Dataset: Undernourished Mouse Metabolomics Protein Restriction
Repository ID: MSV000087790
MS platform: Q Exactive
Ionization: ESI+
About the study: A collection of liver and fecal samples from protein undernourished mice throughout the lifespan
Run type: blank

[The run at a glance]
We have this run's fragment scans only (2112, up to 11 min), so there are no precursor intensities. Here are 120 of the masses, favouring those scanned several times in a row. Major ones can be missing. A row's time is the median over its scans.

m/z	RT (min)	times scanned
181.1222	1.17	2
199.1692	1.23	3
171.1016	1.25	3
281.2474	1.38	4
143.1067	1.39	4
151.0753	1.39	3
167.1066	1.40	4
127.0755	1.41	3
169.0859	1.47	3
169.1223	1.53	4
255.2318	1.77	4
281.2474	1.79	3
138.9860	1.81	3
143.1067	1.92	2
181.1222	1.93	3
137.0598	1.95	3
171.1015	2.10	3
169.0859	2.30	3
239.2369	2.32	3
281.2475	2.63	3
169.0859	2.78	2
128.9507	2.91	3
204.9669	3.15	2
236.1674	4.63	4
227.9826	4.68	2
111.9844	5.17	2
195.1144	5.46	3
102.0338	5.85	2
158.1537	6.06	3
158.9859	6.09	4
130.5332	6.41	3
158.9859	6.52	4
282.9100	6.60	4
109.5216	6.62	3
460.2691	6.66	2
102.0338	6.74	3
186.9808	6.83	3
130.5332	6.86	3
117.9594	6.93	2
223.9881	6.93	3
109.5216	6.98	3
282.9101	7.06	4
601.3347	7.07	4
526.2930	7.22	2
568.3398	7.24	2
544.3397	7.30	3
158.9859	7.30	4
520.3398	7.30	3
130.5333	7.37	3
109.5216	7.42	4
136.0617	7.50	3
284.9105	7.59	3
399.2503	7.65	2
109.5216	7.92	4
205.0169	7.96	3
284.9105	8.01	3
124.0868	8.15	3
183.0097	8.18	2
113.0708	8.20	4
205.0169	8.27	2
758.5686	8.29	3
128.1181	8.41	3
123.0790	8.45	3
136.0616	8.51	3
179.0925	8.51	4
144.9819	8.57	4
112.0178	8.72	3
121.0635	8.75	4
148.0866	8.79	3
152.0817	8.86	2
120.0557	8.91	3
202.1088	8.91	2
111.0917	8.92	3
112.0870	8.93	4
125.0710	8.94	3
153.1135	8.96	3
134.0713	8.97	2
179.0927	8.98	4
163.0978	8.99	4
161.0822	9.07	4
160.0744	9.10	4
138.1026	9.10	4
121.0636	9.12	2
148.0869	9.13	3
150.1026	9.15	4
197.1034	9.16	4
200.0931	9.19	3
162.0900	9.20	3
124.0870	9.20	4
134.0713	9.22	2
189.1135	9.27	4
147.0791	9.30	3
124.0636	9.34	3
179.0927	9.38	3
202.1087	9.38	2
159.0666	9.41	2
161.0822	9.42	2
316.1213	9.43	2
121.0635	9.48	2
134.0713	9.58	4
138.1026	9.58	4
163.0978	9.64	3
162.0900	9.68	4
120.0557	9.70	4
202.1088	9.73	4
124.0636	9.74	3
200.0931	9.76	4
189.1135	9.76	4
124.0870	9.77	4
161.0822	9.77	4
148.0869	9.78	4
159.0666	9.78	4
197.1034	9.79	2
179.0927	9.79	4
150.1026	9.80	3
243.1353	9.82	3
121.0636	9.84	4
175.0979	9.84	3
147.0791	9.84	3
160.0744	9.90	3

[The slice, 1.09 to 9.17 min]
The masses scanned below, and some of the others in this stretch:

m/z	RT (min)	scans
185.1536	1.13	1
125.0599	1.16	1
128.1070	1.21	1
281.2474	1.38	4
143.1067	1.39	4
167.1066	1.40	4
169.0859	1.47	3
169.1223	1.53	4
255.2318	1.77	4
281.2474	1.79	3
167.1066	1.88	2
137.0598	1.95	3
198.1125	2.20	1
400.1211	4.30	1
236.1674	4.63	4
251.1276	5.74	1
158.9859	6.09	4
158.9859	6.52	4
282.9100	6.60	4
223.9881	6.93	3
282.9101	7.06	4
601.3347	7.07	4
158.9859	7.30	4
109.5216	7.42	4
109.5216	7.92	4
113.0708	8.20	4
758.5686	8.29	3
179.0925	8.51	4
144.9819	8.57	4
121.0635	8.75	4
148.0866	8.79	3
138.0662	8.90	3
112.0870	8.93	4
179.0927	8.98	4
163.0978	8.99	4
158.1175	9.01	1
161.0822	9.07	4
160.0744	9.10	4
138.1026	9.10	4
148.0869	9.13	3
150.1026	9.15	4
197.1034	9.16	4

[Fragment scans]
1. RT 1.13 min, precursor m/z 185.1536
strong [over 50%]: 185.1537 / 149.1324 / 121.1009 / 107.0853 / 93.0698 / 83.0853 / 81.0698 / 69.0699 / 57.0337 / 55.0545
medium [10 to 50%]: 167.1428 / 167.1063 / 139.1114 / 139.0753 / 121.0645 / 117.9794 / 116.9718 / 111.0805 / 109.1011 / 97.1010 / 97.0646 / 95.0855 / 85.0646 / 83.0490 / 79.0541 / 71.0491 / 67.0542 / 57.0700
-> Ion formula C11H21O2+; adduct and structure open.
Peak assignments:
  55.0545 C4H7+
  57.0337 C3H5O+
  57.0700 C4H9+
  67.0542 C5H7+
  69.0699 C5H9+
  71.0491 C4H7O+
  79.0541 C6H7+
  81.0698 C6H9+
  83.0490 C5H7O+
  83.0853 C6H11+
  85.0646 C5H9O+
  93.0698 C7H9+
  95.0855 C7H11+
  97.0646 C6H9O+
  97.1010 C7H13+
  107.0853 C8H11+
  109.1011 C8H13+
  111.0805 C7H11O+
  121.1009 C9H13+
  139.1114 C9H15O+
  149.1324 C11H17+
  167.1428 C11H19O+
  185.1537 precursor

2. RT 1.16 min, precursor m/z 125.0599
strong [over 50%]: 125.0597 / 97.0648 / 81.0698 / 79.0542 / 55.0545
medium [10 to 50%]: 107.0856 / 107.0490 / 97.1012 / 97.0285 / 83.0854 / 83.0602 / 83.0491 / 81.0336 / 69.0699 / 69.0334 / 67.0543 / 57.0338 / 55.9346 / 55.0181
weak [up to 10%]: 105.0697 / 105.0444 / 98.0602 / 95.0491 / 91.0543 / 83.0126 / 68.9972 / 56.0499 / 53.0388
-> Ion formula C7H9O2+; adduct and structure open.
Peak assignments:
  53.0388 C4H5+
  55.0181 C3H3O+
  55.0545 C4H7+
  57.0338 C3H5O+
  67.0543 C5H7+
  69.0334 C4H5O+
  69.0699 C5H9+
  79.0542 C6H7+
  81.0336 C5H5O+
  81.0698 C6H9+
  83.0126 C4H3O2+
  83.0491 C5H7O+
  95.0491 C6H7O+
  97.0285 C5H5O2+
  97.0648 C6H9O+
  107.0490 C7H7O+
  125.0597 precursor

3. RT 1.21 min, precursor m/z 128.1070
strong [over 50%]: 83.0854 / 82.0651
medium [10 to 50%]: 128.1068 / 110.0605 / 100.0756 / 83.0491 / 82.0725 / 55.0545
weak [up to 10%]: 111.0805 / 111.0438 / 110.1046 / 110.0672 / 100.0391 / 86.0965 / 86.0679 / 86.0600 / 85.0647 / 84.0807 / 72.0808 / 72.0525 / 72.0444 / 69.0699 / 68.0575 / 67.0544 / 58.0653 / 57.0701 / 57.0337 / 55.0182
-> Ion formula C7H14NO+; adduct and structure open.
Peak assignments:
  55.0182 C3H3O+
  55.0545 C4H7+
  57.0701 C4H9+
  58.0653 C3H8N+
  67.0544 C5H7+
  69.0699 C5H9+
  72.0444 C3H6NO+
  82.0651 C5H8N+
  83.0491 C5H7O+
  83.0854 C6H11+
  84.0807 C5H10N+
  86.0600 C4H8NO+
  86.0965 C5H12N+
  100.0756 C5H10NO+
  128.1068 precursor

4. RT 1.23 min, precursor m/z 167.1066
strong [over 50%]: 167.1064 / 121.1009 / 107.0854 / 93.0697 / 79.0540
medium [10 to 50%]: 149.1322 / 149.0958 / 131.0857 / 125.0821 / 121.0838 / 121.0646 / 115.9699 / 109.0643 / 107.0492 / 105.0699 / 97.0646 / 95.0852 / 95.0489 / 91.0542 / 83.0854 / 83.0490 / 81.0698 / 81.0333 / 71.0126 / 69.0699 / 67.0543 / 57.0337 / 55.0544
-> Ion formula C10H15O2+; adduct and structure open.
Peak assignments:
  55.0544 C4H7+
  57.0337 C3H5O+
  67.0543 C5H7+
  69.0699 C5H9+
  71.0126 C3H3O2+
  79.0540 C6H7+
  81.0333 C5H5O+
  81.0698 C6H9+
  83.0490 C5H7O+
  83.0854 C6H11+
  91.0542 C7H7+
  93.0697 C7H9+
  95.0489 C6H7O+
  95.0852 C7H11+
  97.0646 C6H9O+
  105.0699 C8H9+
  107.0492 C7H7O+
  107.0854 C8H11+
  109.0643 C7H9O+
  121.0646 C8H9O+
  121.1009 C9H13+
  131.0857 C10H11+
  149.0958 C10H13O+
  167.1064 precursor

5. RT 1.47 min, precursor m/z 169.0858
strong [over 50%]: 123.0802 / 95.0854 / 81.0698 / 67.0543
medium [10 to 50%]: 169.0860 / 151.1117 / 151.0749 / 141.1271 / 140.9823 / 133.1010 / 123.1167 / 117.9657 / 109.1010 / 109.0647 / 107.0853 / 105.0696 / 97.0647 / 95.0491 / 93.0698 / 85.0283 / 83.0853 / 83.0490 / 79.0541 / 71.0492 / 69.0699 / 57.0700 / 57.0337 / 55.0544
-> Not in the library, but it fragments like Jasmonic acid (CCC=CCC1C(=O)CCC1CC(=O)O) offset by -42.0470 = -C3H6. (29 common, 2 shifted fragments) That gives C9H12O3 ([M+H]+). The formula is firmer than the structure.
Peak assignments:
  55.0544 C4H7+
  57.0337 C3H5O+
  57.0700 C4H9+
  67.0543 C5H7+
  69.0699 C5H9+
  71.0492 C4H7O+
  79.0541 C6H7+
  81.0698 C6H9+
  83.0490 C5H7O+
  83.0853 C6H11+
  85.0283 C4H5O2+
  93.0698 C7H9+
  95.0491 C6H7O+
  95.0854 C7H11+
  97.0647 C6H9O+
  105.0696 C8H9+
  107.0853 C8H11+
  109.0647 C7H9O+
  123.0802 C8H11O+
  151.0749 C9H11O2+
  169.0860 precursor

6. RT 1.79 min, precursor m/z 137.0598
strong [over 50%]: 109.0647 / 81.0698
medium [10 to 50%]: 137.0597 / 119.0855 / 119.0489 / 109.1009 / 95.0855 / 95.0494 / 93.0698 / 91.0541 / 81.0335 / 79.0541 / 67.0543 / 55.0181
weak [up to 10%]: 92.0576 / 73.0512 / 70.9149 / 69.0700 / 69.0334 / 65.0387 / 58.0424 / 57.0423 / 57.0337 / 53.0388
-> Ion formula C8H9O2+; adduct and structure open.
Peak assignments:
  53.0388 C4H5+
  55.0181 C3H3O+
  57.0337 C3H5O+
  67.0543 C5H7+
  69.0334 C4H5O+
  79.0541 C6H7+
  81.0335 C5H5O+
  81.0698 C6H9+
  91.0541 C7H7+
  93.0698 C7H9+
  95.0494 C6H7O+
  109.0647 C7H9O+
  119.0489 C8H7O+
  137.0597 precursor

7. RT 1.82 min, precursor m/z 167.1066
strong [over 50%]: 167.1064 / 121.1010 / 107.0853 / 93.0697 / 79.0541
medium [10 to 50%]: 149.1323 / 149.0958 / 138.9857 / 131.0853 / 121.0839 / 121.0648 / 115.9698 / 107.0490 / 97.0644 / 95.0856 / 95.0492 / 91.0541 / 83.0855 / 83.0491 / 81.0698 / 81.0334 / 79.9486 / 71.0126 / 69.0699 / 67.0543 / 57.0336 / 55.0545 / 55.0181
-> Ion formula C10H15O2+; adduct and structure open.
Peak assignments:
  55.0181 C3H3O+
  55.0545 C4H7+
  57.0336 C3H5O+
  67.0543 C5H7+
  69.0699 C5H9+
  71.0126 C3H3O2+
  79.0541 C6H7+
  81.0334 C5H5O+
  81.0698 C6H9+
  83.0491 C5H7O+
  83.0855 C6H11+
  91.0541 C7H7+
  93.0697 C7H9+
  95.0492 C6H7O+
  95.0856 C7H11+
  97.0644 C6H9O+
  107.0490 C7H7O+
  107.0853 C8H11+
  121.0648 C8H9O+
  121.1010 C9H13+
  131.0853 C10H11+
  149.0958 C10H13O+
  167.1064 precursor

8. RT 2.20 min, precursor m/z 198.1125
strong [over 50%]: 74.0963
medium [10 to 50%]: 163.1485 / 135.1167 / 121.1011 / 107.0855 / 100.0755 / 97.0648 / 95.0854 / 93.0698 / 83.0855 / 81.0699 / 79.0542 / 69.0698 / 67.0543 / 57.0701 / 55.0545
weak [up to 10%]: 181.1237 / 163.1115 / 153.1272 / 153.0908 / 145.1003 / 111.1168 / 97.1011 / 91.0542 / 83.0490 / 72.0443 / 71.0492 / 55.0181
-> Ion formula C10H16NO3+; adduct and structure open.
Peak assignments:
  55.0181 C3H3O+
  55.0545 C4H7+
  57.0701 C4H9+
  67.0543 C5H7+
  69.0698 C5H9+
  71.0492 C4H7O+
  79.0542 C6H7+
  81.0699 C6H9+
  83.0490 C5H7O+
  83.0855 C6H11+
  91.0542 C7H7+
  93.0698 C7H9+
  95.0854 C7H11+
  97.0648 C6H9O+
  97.1011 C7H13+
  107.0855 C8H11+
  111.1168 C8H15+
  121.1011 C9H13+
  153.0908 C9H13O2+

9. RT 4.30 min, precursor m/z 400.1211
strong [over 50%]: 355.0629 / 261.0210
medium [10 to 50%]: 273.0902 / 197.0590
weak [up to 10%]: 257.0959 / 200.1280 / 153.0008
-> Ion formula probably C21H22NO5S+.
Peak assignments:
  153.0008 C7H5O2S+
  197.0590 C13H9O2+
  257.0959 C19H13O+
  261.0210 C13H9O4S+
  273.0902 C19H13O2+
  355.0629 C19H15O5S+

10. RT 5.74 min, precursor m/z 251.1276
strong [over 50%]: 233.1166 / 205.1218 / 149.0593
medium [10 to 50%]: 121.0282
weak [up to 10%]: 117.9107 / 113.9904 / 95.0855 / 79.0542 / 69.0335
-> C14H19O4+; most likely C14H18O4 as [M+H]+. No structure assigned. Likely class: Organooxygen compounds.
Peak assignments:
  69.0335 C4H5O+
  79.0542 C6H7+
  95.0855 C7H11+
  121.0282 C7H5O2+
  149.0593 C9H9O2+
  205.1218 C13H17O2+
  233.1166 C14H17O3+
Structure candidates for C14H18O4 [M+H]+, most likely first:
  5-(4-ethoxyphenyl)-3-methyl-5-oxopentanoic acid, CCOc1ccc(C(=O)CC(C)CC(=O)O)cc1 (22%)
  6-(4-ethoxyphenyl)-6-oxohexanoic acid, CCOc1ccc(C(=O)CCCCC(=O)O)cc1 (17%)
  something else (61%)

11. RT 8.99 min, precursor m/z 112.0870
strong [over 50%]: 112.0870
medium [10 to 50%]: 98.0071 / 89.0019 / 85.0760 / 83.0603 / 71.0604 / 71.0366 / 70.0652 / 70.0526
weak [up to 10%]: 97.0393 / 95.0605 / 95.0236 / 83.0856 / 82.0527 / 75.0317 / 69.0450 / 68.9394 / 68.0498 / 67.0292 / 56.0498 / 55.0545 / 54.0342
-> Ion formula C5H10N3+; adduct and structure open.
Peak assignments:
  54.0342 C3H4N+
  55.0545 C4H7+
  56.0498 C3H6N+
  67.0292 C3H3N2+
  68.0498 C4H6N+
  69.0450 C3H5N2+
  70.0652 C4H8N+
  71.0604 C3H7N2+
  83.0603 C4H7N2+
  85.0760 C4H9N2+
  95.0605 C5H7N2+
  112.0870 precursor

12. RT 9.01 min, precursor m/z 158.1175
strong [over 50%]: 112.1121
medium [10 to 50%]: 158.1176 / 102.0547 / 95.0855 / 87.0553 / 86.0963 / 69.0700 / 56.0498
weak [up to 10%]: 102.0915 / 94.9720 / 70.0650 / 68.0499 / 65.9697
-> C8H16NO2+; most likely C8H15NO2 as [M+H]+. No structure assigned.
Peak assignments:
  56.0498 C3H6N+
  68.0499 C4H6N+
  69.0700 C5H9+
  70.0650 C4H8N+
  86.0963 C5H12N+
  95.0855 C7H11+
  102.0547 C4H8NO2+
  102.0915 C5H12NO+
  112.1121 C7H14N+
  158.1176 precursor
Structure candidates for C8H15NO2 [M+H]+, most likely first:
  2-(ethenylamino)-4-methylpentanoic acid, C=CNC(CC(C)C)C(=O)O (13%)
  2-methyl-4-(2-methylpropyl)-1,3-oxazolidin-5-one, CC(C)CC1NC(C)OC1=O (4%)
  something else (83%)

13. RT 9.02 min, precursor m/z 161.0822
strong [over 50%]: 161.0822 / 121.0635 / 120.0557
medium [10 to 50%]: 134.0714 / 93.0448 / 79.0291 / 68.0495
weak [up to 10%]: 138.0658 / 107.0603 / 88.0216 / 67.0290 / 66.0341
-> Ion formula C8H9N4+; adduct and structure open.
Peak assignments:
  68.0495 C4H6N+
  79.0291 C4H3N2+
  93.0448 C5H5N2+
  107.0603 C6H7N2+
  120.0557 C6H6N3+
  121.0635 C6H7N3+•
  134.0714 C7H8N3+
  161.0822 precursor

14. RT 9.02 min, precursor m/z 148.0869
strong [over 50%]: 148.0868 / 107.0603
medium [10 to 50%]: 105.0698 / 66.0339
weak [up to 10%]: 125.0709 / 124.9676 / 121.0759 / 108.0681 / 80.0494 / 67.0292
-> Ion formula C8H10N3+; adduct and structure open.
Peak assignments:
  66.0339 C4H4N+
  67.0292 C3H3N2+
  80.0494 C5H6N+
  107.0603 C6H7N2+
  121.0759 C7H9N2+
  148.0868 precursor

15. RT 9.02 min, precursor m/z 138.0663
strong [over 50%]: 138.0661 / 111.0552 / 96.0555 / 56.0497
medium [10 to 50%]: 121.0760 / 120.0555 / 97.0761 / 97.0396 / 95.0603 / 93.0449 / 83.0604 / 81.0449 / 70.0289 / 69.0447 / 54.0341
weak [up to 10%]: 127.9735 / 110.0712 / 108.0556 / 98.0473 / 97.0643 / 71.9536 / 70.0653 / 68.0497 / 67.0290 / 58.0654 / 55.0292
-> Ion formula C6H8N3O+; adduct and structure open.
Peak assignments:
  54.0341 C3H4N+
  56.0497 C3H6N+
  67.0290 C3H3N2+
  68.0497 C4H6N+
  69.0447 C3H5N2+
  70.0289 C3H4NO+
  70.0653 C4H8N+
  81.0449 C4H5N2+
  83.0604 C4H7N2+
  93.0449 C5H5N2+
  95.0603 C5H7N2+
  96.0555 C4H6N3+
  97.0396 C4H5N2O+
  108.0556 C5H6N3+
  111.0552 C5H7N2O+
  120.0555 C6H6N3+
  138.0661 precursor

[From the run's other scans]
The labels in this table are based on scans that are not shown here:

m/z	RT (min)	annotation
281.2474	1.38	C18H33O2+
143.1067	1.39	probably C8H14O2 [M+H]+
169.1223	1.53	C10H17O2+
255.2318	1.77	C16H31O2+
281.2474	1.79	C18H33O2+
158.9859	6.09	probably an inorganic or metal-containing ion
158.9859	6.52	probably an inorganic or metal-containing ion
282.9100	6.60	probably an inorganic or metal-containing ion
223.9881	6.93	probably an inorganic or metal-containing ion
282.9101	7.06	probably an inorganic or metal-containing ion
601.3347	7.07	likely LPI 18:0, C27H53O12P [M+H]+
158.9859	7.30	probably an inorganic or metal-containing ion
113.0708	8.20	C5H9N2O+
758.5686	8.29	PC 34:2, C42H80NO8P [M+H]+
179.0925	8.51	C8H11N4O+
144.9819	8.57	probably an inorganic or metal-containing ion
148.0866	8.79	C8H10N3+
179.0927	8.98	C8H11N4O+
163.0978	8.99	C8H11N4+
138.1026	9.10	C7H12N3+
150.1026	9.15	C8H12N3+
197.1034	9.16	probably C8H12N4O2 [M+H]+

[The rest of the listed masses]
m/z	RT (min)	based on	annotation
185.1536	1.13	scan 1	C11H21O2+
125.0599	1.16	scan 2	C7H9O2+
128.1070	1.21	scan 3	C7H14NO+
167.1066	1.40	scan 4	C10H15O2+
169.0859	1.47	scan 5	probably C9H12O3 [M+H]+
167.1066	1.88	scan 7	C10H15O2+
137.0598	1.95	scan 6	C8H9O2+
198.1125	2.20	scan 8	C10H16NO3+
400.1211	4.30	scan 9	tentatively C21H22NO5S+
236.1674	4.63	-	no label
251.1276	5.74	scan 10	probably C14H18O4 [M+H]+
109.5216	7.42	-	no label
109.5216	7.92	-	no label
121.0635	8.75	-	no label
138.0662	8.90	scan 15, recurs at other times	C6H8N3O+ (perhaps background, or a peak's tail)
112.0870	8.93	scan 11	C5H10N3+
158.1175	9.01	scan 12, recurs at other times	probably C8H15NO2 [M+H]+ (perhaps background, or a peak's tail)
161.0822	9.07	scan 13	C8H9N4+
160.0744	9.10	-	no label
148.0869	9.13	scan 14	C8H10N3+